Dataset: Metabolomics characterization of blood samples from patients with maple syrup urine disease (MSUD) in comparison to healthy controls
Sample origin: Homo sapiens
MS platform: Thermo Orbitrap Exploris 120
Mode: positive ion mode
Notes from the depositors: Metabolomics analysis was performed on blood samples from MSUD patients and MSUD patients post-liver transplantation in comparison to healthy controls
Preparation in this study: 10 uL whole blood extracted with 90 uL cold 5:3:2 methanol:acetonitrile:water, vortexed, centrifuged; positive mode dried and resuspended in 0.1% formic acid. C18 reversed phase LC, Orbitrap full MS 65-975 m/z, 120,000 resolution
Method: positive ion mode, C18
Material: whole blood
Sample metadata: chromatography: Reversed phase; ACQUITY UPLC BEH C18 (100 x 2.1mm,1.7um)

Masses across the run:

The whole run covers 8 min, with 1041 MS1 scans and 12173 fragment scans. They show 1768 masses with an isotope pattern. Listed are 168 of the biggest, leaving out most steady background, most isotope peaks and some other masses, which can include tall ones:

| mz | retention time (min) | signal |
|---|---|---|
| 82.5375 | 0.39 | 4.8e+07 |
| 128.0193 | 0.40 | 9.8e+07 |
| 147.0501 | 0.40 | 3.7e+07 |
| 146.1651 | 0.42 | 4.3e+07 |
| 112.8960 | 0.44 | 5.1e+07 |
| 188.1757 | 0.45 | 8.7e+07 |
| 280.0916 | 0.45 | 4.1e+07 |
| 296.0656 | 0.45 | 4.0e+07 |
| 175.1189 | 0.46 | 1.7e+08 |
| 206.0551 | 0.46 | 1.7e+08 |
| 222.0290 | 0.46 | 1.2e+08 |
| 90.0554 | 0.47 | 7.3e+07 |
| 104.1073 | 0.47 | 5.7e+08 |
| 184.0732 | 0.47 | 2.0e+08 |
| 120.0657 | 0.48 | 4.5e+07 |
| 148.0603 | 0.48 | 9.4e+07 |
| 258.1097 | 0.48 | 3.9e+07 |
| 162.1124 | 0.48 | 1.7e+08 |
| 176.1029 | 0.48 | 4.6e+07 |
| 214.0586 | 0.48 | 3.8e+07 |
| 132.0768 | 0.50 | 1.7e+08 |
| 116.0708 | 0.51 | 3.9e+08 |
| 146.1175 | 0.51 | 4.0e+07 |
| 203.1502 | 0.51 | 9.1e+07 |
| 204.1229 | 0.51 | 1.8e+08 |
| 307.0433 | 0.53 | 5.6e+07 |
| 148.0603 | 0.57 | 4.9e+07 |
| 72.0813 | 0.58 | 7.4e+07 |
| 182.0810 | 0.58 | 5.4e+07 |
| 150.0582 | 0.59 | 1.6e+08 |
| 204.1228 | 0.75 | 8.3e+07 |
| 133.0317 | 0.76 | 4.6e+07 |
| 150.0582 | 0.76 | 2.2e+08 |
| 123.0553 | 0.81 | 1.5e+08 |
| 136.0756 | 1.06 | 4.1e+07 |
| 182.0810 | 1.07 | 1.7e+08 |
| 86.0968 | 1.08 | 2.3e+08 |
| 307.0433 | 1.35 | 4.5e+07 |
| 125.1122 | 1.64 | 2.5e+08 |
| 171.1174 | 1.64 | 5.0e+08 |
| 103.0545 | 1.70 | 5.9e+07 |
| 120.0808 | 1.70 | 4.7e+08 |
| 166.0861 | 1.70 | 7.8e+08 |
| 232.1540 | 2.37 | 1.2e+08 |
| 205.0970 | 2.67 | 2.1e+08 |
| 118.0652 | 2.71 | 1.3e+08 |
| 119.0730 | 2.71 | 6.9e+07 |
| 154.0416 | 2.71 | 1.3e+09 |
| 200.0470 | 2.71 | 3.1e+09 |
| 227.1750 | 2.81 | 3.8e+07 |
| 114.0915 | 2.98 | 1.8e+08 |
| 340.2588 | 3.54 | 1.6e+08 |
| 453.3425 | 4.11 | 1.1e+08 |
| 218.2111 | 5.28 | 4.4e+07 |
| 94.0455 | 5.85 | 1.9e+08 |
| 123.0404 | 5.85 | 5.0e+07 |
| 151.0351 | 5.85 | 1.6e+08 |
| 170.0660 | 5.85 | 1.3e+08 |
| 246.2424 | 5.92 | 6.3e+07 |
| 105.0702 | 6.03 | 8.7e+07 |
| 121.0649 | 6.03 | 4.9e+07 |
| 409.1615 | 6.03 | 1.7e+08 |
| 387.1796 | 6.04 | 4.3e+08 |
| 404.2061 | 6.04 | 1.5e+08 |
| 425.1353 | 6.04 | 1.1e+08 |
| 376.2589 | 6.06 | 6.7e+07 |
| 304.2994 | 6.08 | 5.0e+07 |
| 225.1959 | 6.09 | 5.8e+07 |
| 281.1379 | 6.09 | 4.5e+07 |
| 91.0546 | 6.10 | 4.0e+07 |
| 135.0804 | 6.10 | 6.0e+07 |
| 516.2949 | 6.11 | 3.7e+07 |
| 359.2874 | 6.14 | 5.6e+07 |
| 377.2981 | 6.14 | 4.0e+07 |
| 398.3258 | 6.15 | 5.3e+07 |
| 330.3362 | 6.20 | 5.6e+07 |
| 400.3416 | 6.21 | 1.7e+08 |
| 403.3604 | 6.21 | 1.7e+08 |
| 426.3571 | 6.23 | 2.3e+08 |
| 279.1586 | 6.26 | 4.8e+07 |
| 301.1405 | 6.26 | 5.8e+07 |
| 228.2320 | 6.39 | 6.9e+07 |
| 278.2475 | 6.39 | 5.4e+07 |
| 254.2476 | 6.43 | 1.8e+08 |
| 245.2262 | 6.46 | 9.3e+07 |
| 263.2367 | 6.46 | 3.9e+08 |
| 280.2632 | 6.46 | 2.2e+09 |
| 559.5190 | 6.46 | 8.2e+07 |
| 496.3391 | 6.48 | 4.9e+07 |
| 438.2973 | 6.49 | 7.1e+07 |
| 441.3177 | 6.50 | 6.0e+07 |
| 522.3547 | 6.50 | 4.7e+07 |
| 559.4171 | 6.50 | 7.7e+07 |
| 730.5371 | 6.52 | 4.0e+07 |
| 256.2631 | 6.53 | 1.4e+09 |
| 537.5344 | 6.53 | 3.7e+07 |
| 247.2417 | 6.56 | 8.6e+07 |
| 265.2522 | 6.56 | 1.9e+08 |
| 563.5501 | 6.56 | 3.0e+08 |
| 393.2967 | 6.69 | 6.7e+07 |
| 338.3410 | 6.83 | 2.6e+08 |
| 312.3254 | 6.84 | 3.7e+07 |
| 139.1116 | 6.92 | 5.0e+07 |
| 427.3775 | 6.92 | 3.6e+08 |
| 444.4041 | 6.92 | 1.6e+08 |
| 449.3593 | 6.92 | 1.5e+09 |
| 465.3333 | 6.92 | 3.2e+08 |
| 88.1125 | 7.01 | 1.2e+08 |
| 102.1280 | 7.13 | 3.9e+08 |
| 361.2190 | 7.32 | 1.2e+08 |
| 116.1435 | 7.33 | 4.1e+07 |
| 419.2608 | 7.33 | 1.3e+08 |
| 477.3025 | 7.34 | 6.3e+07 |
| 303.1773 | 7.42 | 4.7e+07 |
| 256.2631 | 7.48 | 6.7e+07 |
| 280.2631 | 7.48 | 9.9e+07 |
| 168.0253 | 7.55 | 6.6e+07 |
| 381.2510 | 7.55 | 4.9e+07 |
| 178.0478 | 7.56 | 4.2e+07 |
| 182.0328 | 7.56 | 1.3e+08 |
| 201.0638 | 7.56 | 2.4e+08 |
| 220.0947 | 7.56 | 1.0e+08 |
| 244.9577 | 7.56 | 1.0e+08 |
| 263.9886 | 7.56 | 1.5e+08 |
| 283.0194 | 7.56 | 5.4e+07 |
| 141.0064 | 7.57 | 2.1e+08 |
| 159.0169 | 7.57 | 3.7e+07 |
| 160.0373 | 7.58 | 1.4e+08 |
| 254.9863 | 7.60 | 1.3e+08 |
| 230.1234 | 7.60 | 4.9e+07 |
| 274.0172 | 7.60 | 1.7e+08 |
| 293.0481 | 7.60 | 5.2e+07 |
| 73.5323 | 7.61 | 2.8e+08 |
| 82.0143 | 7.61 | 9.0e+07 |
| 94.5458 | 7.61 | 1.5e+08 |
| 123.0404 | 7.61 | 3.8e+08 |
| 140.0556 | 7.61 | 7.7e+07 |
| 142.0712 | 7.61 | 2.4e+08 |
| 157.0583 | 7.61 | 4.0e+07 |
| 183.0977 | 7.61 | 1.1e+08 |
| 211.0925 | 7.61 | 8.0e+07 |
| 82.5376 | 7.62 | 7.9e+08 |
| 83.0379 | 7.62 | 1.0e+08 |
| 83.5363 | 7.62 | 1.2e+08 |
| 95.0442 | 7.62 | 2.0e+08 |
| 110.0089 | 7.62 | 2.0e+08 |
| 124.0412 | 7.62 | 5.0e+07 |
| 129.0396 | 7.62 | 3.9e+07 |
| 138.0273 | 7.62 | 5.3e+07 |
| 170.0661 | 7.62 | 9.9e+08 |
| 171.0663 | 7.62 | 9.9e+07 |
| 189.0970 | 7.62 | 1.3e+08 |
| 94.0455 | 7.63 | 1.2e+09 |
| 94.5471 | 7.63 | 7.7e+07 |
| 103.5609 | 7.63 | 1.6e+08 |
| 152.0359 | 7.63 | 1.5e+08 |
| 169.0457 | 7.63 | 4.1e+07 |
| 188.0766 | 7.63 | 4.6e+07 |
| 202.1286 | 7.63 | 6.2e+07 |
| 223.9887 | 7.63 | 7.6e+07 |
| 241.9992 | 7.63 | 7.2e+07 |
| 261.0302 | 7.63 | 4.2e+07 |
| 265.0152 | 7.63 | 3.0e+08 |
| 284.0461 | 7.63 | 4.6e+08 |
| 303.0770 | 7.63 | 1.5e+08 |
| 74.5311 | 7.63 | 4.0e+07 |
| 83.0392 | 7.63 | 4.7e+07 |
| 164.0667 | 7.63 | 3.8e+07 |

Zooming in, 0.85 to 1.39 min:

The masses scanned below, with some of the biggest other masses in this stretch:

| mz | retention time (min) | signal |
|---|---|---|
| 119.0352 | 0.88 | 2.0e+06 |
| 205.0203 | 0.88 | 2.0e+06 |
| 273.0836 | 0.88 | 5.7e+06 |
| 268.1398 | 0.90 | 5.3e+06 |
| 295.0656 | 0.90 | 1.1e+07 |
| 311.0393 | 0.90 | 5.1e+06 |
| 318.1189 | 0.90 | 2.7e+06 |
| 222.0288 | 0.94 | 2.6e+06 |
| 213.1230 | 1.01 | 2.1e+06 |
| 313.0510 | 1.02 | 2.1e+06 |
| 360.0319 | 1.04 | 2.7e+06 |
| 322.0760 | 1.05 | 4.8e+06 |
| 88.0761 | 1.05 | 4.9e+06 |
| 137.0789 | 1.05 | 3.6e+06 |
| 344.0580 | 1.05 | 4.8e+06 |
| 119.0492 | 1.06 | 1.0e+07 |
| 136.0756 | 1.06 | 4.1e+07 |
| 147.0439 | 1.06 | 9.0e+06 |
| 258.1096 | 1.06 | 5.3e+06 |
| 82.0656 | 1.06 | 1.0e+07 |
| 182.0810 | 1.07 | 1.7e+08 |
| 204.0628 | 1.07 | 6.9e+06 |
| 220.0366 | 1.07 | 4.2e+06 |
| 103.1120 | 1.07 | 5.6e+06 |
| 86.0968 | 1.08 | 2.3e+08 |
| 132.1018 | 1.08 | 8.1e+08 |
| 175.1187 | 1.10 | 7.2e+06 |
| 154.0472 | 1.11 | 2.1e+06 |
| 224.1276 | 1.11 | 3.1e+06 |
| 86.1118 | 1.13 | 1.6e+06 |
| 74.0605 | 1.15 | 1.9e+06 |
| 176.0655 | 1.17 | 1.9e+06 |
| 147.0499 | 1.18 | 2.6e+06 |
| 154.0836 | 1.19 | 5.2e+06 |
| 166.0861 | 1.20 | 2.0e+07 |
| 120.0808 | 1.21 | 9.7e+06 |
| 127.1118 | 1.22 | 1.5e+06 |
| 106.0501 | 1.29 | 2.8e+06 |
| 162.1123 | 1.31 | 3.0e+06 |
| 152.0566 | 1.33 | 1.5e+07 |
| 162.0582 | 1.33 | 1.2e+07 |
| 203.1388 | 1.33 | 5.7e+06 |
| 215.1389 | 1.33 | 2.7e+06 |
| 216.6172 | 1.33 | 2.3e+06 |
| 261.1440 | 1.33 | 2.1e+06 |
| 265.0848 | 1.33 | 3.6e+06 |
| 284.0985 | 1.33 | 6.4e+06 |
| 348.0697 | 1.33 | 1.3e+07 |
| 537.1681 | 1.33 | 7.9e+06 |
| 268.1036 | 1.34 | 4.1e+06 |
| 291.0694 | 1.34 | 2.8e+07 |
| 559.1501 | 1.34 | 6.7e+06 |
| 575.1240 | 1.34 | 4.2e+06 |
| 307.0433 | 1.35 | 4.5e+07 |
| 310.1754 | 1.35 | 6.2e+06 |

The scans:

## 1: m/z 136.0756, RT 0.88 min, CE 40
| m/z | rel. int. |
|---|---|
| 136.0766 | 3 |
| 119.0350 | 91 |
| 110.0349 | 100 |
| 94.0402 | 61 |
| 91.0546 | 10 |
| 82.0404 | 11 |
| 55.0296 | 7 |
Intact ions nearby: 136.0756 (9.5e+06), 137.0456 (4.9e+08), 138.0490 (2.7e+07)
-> Composition C8H10NO+; not identified further. A better scan would help confirm this. Some main peaks are unassigned, so the spectrum may be mixed.

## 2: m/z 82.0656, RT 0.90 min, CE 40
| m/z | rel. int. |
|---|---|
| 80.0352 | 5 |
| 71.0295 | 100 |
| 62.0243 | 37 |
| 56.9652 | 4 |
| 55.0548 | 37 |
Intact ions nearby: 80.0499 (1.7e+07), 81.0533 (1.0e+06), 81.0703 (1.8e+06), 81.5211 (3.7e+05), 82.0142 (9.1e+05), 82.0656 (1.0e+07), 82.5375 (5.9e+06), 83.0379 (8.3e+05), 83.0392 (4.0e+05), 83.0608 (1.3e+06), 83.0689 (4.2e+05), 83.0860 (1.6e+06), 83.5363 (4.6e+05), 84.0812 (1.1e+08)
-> Precursor loses HCN to 55.0548. Fragments with one fitting formula: 55.0548 C4H7+.

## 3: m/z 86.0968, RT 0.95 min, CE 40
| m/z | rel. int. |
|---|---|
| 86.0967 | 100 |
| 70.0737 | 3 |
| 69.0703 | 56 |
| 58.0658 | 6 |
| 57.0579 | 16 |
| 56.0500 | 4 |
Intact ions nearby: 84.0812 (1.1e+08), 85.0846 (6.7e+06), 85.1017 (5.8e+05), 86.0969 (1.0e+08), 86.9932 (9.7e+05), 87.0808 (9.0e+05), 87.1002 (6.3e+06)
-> Precursor loses NH3 to 69.0703, C2H4 to 58.0658. Fragments with one fitting formula: 69.0703 C5H9+, 56.0500 C3H6N+.

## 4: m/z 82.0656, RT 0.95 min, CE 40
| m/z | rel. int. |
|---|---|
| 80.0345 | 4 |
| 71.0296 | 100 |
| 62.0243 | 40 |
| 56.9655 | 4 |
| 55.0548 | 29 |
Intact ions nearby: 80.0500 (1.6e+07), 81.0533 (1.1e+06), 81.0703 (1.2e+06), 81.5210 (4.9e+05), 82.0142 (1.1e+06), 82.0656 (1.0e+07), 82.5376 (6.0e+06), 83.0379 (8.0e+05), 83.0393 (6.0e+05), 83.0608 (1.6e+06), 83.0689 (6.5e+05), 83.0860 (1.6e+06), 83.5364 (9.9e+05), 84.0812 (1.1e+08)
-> Precursor loses HCN to 55.0548. Fragments with one fitting formula: 55.0548 C4H7+.

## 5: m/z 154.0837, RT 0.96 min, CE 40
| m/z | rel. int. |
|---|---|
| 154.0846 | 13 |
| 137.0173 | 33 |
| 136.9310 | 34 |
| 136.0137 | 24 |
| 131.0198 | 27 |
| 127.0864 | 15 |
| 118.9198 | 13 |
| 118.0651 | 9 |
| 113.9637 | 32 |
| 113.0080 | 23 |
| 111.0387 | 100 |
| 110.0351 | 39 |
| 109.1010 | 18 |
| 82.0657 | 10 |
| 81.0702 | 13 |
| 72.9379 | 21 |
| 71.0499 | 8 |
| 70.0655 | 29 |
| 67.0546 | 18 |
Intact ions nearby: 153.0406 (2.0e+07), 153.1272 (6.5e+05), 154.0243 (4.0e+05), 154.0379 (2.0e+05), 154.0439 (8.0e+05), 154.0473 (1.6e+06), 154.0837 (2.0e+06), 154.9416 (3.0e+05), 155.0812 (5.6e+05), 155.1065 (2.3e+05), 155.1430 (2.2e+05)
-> Composition C6H13NNaO2+; not identified further. This ion alone may not settle the call. The spectrum may be mixed.

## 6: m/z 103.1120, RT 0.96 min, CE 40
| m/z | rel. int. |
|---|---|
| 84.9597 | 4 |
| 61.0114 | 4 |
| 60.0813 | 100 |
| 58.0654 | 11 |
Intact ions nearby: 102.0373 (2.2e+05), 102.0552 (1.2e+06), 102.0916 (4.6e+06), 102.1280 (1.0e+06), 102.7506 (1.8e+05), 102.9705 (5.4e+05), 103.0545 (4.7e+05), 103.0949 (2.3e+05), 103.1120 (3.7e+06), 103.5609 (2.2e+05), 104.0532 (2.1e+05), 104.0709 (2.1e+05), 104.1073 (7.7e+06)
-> Fragments with one fitting formula: 60.0813 C3H10N+, 58.0654 C3H8N+.

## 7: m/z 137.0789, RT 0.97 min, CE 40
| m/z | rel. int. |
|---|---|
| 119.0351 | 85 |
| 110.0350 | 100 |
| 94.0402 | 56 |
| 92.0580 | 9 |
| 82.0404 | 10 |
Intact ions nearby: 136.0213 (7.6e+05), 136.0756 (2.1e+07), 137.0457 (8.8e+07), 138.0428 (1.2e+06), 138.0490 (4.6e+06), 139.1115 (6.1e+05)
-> Composition C8H10NO+; not identified further. The selected precursor is its M+1 isotope peak. The spectrum may be mixed.

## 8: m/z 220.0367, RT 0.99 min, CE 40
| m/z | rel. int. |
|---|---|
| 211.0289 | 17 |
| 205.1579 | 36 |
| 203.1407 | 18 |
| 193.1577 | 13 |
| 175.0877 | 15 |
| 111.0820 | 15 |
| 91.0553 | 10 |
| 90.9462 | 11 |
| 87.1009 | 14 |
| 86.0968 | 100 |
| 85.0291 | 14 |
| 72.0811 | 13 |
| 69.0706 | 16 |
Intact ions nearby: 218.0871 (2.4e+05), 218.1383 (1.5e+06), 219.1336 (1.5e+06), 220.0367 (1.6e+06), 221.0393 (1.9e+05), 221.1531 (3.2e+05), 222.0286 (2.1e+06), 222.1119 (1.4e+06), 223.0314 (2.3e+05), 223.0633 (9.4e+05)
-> Composition C9H11KNO3+; not identified further. This ion alone may not settle the call. Some main peaks are unassigned, so the spectrum may be mixed.

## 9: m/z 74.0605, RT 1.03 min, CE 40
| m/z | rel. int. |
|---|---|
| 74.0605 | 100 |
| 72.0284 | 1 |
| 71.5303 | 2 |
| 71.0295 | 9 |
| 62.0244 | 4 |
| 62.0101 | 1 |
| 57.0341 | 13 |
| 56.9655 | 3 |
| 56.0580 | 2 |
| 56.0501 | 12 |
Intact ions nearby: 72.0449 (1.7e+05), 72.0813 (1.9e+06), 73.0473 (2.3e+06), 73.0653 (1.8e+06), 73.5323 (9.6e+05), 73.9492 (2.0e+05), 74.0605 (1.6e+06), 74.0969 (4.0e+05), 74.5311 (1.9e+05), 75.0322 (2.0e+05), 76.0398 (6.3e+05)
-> Likely formula C3H7NO ([M+H]+, ion C3H8NO+). The spectrum may be mixed.
Chance of each structure for C3H7NO [M+H]+: Propanamide, CCC(N)=O (0.32); Aminoacetone, CC(=O)CN (0.12); N-Methylacetamide, CNC(C)=O (0.09); Acetone oxime, CC(C)=NO (0.06); 3-Aminopropanal, NCCC=O (0.04); something else (0.37)
Annotated peaks: 74.0605: C3H8NO+ (precursor); 57.0341: C3H5O+ (NH3 lost); 56.0501: C3H6N+ (H2O lost)

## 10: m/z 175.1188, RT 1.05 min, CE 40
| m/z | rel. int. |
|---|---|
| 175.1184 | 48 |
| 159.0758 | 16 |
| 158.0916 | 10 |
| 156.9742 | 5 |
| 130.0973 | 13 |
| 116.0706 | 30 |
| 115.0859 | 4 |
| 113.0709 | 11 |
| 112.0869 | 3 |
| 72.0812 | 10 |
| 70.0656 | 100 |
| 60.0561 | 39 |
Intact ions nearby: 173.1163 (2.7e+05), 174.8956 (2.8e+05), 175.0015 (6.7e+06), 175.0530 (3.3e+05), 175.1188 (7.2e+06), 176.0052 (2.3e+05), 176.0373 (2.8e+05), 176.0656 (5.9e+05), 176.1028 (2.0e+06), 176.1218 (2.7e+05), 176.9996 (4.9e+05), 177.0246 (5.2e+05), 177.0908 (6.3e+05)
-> [M+H]+ of Arginine (C6H14N4O2); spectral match. N=C(N)NCCCC(N)C(=O)O.
Annotated peaks: 175.1184: C6H15N4O2+ (precursor); 130.0973: C5H12N3O+ (CH3NO lost); 116.0706: C5H10NO2+ from *CCCC(N)C(=O)O; 115.0859: C5H11N2O+ (CH4N2O lost); 112.0869: C5H10N3+ (CH5NO2 lost); 72.0812: C4H10N+; 70.0656: C4H8N+

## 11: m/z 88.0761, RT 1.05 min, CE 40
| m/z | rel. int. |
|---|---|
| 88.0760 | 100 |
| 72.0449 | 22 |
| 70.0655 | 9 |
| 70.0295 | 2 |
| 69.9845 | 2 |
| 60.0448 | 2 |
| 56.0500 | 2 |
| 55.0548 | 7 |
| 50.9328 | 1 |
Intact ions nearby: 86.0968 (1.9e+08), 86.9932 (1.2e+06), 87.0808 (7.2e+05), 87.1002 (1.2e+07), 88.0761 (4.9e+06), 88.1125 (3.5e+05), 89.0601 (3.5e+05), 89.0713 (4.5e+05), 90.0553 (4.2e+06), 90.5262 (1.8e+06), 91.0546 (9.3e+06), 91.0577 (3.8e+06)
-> Composition C4H10NO+; not identified further.
Chance of each structure for C4H9NO [M+H]+: Isobutyramide, CC(C)C(N)=O (0.34); Dimethylacetamide, CC(=O)N(C)C (0.17); Butyramide, CCCC(N)=O (0.13); 2-amino-2-methylcyclopropan-1-ol, CC1(N)CC1O (0.04); butanal oxime, CCCC=NO (0.04); something else (0.28)
Annotated peaks: 88.0760: C4H10NO+ (precursor); 72.0449: C3H6NO+ (CH4 lost); 70.0655: C4H8N+ (H2O lost); 60.0448: C2H6NO+ (C2H4 lost); 56.0500: C3H6N+ (CH4O lost)

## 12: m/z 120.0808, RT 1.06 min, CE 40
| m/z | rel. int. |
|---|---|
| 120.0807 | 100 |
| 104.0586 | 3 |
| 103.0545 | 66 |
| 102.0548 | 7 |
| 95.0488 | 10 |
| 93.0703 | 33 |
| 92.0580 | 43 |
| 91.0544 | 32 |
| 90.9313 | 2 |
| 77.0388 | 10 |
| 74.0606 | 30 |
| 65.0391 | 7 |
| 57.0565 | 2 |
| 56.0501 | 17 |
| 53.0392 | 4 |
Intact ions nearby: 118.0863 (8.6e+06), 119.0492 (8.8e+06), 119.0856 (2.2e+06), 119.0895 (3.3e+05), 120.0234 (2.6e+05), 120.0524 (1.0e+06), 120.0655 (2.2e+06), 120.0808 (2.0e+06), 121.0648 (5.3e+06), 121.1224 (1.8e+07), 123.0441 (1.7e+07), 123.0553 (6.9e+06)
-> Composition C8H10N+; not identified further.
Annotated peaks: 120.0807: C8H10N+ (precursor); 103.0545: C8H7+ (NH3 lost); 93.0703: C7H9+ (HCN lost); 91.0544: C7H7+ (CH3N lost); 77.0388: C6H5+ (C2H5N lost); 65.0391: C5H5+ (C3H5N lost); 56.0501: C3H6N+ (C5H4 lost); 53.0392: C4H5+ (C4H5N lost)

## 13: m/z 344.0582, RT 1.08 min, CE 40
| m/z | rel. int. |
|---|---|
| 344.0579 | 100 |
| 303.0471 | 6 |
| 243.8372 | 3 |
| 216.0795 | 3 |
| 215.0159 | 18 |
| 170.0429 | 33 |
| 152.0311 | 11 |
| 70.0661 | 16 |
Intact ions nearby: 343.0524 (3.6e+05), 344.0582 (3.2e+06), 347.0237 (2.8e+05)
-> Likely formula C11H15NO10 ([M+Na]+, ion C11H15NNaO10+). Class: Carboxylic acids and derivatives.
Chance of each structure for C11H15NO10 [M+Na]+: O=C(O)CCC(NC(=O)CC(O)(CC(=O)O)C(=O)O)C(=O)O (0.16); O=C(O)CCC(NC(=O)C(O)(CC(=O)O)CC(=O)O)C(=O)O (0.05); NC(CCC(=O)OC(CC(=O)O)(CC(=O)O)C(=O)O)C(=O)O (0.05); NC(CCC(=O)O)C(=O)OC(CC(=O)O)(CC(=O)O)C(=O)O (0.04); something else (0.70)
Annotated peaks: 344.0579: C11H15NNaO10+ (precursor); 215.0159: C6H8NaO7+; 170.0429: C5H9NNaO4+; 152.0311: C5H7NNaO3+; 70.0661: C4H8N+

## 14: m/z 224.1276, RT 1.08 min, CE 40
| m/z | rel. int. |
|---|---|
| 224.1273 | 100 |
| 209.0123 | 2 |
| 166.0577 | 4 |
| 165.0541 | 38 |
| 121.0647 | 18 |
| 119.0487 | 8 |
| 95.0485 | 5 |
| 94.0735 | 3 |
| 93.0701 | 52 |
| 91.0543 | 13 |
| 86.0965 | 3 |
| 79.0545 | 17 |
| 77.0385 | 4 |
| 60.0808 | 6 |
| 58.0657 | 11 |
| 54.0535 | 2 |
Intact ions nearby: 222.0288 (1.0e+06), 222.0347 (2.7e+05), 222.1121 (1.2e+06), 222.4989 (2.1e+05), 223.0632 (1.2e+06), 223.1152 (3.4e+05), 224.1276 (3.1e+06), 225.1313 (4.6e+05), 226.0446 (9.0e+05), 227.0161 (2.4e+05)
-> Composition C12H18NO3+; not identified further.
Chance of each structure for C12H18NO3 [M]+: tyrosine betaine, C[N+](C)(C)C(Cc1ccc(O)cc1)C(=O)O (0.10); C[N+](C)(C)CC(OC(=O)O)c1ccccc1 (in silico) (0.05); something else (0.85)
Annotated peaks: 224.1273: C12H18NO3+ (precursor); 165.0541: C9H9O3+ (C3H9N lost); 121.0647: C8H9O+; 119.0487: C8H7O+; 95.0485: C6H7O+; 93.0701: C7H9+; 91.0543: C7H7+; 86.0965: C5H12N+; 79.0545: C6H7+; 77.0385: C6H5+; 60.0808: C3H10N+; 58.0657: C3H8N+

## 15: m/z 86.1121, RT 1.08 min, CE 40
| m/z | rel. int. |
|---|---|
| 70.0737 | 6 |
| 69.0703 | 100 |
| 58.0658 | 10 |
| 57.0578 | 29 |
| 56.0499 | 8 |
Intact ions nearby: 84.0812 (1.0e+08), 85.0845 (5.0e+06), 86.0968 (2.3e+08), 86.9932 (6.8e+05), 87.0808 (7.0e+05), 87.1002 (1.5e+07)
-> Not annotated. The spectrum may be mixed.

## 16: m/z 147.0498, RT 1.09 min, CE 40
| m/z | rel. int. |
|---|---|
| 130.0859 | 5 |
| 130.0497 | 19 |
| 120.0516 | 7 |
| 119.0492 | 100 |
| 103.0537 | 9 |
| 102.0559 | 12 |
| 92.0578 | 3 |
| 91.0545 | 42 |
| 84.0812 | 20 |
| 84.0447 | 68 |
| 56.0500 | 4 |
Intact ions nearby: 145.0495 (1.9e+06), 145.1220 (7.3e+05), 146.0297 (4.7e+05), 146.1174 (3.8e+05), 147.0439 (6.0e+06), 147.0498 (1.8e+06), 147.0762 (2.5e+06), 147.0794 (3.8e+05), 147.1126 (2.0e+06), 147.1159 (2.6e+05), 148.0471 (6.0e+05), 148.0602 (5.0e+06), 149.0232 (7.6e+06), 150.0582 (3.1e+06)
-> Unknown. The spectrum may be mixed.

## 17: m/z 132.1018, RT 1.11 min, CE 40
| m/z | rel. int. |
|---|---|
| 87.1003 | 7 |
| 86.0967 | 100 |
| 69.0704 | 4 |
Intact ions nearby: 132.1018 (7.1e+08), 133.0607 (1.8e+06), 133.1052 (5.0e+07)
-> [M+H]+ of C6H13NO2; a weak lead is Leucine, CC(C)CC(N)C(=O)O or something close to it. Class: Carboxylic acids and derivatives.
Annotated peaks: 86.0967: C5H12N+ (CH2O2 lost); 69.0704: C5H9+ (CH5NO2 lost)

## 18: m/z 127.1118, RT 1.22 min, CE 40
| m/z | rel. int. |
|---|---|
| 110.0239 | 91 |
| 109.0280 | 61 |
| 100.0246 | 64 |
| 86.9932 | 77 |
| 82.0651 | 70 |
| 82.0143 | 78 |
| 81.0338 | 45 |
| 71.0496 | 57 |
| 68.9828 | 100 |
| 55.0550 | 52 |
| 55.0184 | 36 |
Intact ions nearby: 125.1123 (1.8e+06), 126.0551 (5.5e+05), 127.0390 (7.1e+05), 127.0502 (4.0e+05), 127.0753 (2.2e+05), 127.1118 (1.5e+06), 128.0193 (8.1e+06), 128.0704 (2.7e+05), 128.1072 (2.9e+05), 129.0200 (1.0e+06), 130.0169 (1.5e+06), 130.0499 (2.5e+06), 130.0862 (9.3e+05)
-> Best ion formula, uncertain: C8H15O+. This spectrum alone may not be enough to confirm it.

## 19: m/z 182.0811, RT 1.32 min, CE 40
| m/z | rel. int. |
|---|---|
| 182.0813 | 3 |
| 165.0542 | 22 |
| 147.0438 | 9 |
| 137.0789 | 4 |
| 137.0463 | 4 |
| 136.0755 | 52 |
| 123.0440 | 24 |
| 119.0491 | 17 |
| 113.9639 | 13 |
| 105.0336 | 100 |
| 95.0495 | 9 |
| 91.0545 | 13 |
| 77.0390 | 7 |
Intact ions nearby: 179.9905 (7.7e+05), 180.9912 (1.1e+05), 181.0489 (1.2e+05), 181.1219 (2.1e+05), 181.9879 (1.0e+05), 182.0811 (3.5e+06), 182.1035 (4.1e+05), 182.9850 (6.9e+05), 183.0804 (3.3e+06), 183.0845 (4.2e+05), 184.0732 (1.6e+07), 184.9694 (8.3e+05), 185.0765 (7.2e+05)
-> This mass peaks at the same time as that of scan 8, and together they fit one molecule, C9H11NO3, as [M+K]+ there and [M+H]+ here. That would make the ion C9H12NO3+.
Annotated peaks: 182.0813: C9H12NO3+ (precursor); 165.0542: C9H9O3+ (NH3 lost); 147.0438: C9H7O2+ (H2O + NH3 lost); 136.0755: C8H10NO+ (CH2O2 lost); 123.0440: C7H7O2+ (C2H5NO lost); 119.0491: C8H7O+ (CH5NO2 lost); 105.0336: C7H5O+ (C2H7NO2 lost); 95.0495: C6H7O+ (C3H5NO2 lost); 91.0545: C7H7+ (C2H5NO3 lost); 77.0390: C6H5+

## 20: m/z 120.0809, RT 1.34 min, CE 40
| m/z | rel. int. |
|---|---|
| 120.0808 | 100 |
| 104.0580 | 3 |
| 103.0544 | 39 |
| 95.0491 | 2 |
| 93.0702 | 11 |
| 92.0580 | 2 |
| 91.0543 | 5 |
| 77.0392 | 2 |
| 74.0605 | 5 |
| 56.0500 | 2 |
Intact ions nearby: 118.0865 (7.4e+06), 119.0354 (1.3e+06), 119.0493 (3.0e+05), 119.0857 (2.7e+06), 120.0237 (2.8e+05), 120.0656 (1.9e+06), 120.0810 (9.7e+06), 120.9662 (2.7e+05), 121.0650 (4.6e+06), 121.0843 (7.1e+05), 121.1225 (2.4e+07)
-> Composition C8H10N+; not identified further. May be an in-source fragment.
Annotated peaks: 120.0808: C8H10N+ (precursor); 103.0544: C8H7+ (NH3 lost); 93.0702: C7H9+ (HCN lost); 91.0543: C7H7+ (CH3N lost); 77.0392: C6H5+ (C2H5N lost); 56.0500: C3H6N+ (C5H4 lost)

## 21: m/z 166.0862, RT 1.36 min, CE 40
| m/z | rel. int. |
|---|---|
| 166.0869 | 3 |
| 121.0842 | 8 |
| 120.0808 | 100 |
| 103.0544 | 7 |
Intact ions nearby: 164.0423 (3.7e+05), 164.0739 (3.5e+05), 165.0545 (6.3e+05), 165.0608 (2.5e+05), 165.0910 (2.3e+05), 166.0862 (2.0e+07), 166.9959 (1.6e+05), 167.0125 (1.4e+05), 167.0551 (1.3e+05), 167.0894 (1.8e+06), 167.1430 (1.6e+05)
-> Phenylalanine, C9H11NO2, [M+H]+, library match (level 2). SMILES NC(Cc1ccccc1)C(=O)O. Class: Organic acids and derivatives / Carboxylic acids and derivatives.
Annotated peaks: 166.0869: C9H12NO2+ (precursor); 120.0808: C8H10N+ (CH2O2 lost); 103.0544: C8H7+ (CH5NO2 lost)

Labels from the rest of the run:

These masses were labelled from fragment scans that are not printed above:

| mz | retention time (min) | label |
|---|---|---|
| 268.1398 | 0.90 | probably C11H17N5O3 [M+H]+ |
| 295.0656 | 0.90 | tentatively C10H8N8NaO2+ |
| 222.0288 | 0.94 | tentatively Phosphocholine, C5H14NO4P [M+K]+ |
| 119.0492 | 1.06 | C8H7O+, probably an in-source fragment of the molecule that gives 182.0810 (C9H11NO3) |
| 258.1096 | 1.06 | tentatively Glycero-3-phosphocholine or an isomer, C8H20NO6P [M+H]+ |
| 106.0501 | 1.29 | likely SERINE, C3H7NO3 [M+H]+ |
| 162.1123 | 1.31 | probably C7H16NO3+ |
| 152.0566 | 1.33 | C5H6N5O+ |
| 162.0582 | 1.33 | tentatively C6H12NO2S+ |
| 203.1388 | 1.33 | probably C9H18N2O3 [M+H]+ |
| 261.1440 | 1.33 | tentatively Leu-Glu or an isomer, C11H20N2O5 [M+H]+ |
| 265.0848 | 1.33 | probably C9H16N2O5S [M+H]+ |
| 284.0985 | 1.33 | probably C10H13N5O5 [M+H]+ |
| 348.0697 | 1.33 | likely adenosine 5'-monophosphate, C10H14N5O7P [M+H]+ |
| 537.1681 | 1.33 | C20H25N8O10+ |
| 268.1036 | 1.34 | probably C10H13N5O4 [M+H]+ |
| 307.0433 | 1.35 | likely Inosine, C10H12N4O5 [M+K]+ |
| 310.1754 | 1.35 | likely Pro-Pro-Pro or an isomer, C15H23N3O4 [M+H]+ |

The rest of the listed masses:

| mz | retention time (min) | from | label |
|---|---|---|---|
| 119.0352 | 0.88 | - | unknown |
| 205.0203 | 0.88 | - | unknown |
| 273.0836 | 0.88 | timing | probably [M+H]+ of the molecule that gives 295.0656 (tentatively C10H8N8O2) |
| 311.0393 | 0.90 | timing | probably [M+K]+ of the molecule that gives 295.0656 (tentatively C10H8N8O2) |
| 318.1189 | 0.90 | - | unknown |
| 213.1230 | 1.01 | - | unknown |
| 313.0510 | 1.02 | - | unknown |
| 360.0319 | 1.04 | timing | probably [M+K]+ of the molecule that gives 344.0580 (C11H15NO10) |
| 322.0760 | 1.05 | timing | probably [M+H]+ of the molecule that gives 344.0580 (C11H15NO10) |
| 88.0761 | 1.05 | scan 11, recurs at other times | C4H10NO+ (perhaps background, or a peak's tail) |
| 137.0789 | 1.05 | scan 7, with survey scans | probably an isotope peak of 136.0756 |
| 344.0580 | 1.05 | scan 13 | probably C11H15NO10 [M+Na]+ |
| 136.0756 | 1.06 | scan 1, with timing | C8H10NO+, probably an in-source fragment of the molecule that gives 182.0810 (C9H11NO3) |
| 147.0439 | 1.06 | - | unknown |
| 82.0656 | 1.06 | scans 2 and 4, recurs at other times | unknown (perhaps background, or a peak's tail) |
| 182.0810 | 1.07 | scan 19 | C9H12NO3+, which with 204.0628, 220.0366, 119.0492 and 136.0756 fits [M+H]+ of C9H11NO3 |
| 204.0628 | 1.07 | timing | probably [M+Na]+ of the molecule that gives 182.0810 (C9H11NO3) |
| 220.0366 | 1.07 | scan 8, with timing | probably [M+K]+ of the molecule that gives 182.0810 (C9H11NO3) |
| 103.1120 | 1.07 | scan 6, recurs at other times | unknown (perhaps background, or a peak's tail) |
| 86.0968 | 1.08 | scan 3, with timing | probably an in-source fragment of the molecule that gives 132.1018 (tentatively Leucine or an isomer) |
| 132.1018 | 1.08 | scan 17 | tentatively Leucine or an isomer, C6H13NO2 [M+H]+ |
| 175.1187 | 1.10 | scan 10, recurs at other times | putatively Arginine, C6H14N4O2 [M+H]+ (perhaps background, or a peak's tail) |
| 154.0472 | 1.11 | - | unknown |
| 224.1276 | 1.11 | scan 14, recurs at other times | C12H18NO3+ (perhaps background, or a peak's tail) |
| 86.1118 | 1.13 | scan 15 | unknown |
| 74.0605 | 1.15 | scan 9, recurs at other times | probably C3H7NO [M+H]+ (the spectrum may be mixed) (perhaps background, or a peak's tail) |
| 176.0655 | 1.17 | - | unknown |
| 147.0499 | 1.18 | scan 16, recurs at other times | unknown (perhaps background, or a peak's tail) |
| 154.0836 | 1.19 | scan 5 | probably C6H13NNaO2+ (the spectrum may be mixed) |
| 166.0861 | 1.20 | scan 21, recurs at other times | putatively Phenylalanine, C9H11NO2 [M+H]+ (perhaps background, or a peak's tail) |
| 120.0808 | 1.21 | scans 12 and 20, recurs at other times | C8H10N+ (perhaps background, or a peak's tail) |
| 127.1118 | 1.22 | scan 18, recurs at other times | tentatively C8H15O+ (perhaps background, or a peak's tail) |
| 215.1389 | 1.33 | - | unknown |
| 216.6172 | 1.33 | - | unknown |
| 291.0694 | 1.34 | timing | probably [M+Na]+ of the molecule that gives 307.0433 (likely Inosine) |
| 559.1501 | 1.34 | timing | probably [2M+Na]+ of the molecule that gives 307.0433 (likely Inosine) |
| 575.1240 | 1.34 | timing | probably [2M+K]+ of the molecule that gives 307.0433 (likely Inosine) |

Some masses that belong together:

- At 0.90 min, 3 masses probably come from one molecule, C10H8N8O2: 295.0656 [M+Na]+, 273.0836 [M+H]+ and 311.0393 [M+K]+.
- At 1.05 min, 3 masses probably come from one molecule, C11H15NO10: 344.0580 [M+Na]+, 322.0760 [M+H]+ and 360.0319 [M+K]+.
- At 1.07 min, 5 masses probably come from one molecule, C9H11NO3: 182.0810 [M+H]+, 204.0628 [M+Na]+, 220.0366 [M+K]+, 119.0492 fragment and 136.0756 fragment.
- At 1.08 min, 2 masses probably come from one molecule, tentatively Leucine or an isomer (C6H13NO2): 132.1018 [M+H]+ and 86.0968 fragment.
- At 1.35 min, 4 masses probably come from one molecule, likely Inosine (C10H12N4O5): 307.0433 [M+K]+, 291.0694 [M+Na]+, 559.1501 [2M+Na]+ and 575.1240 [2M+K]+.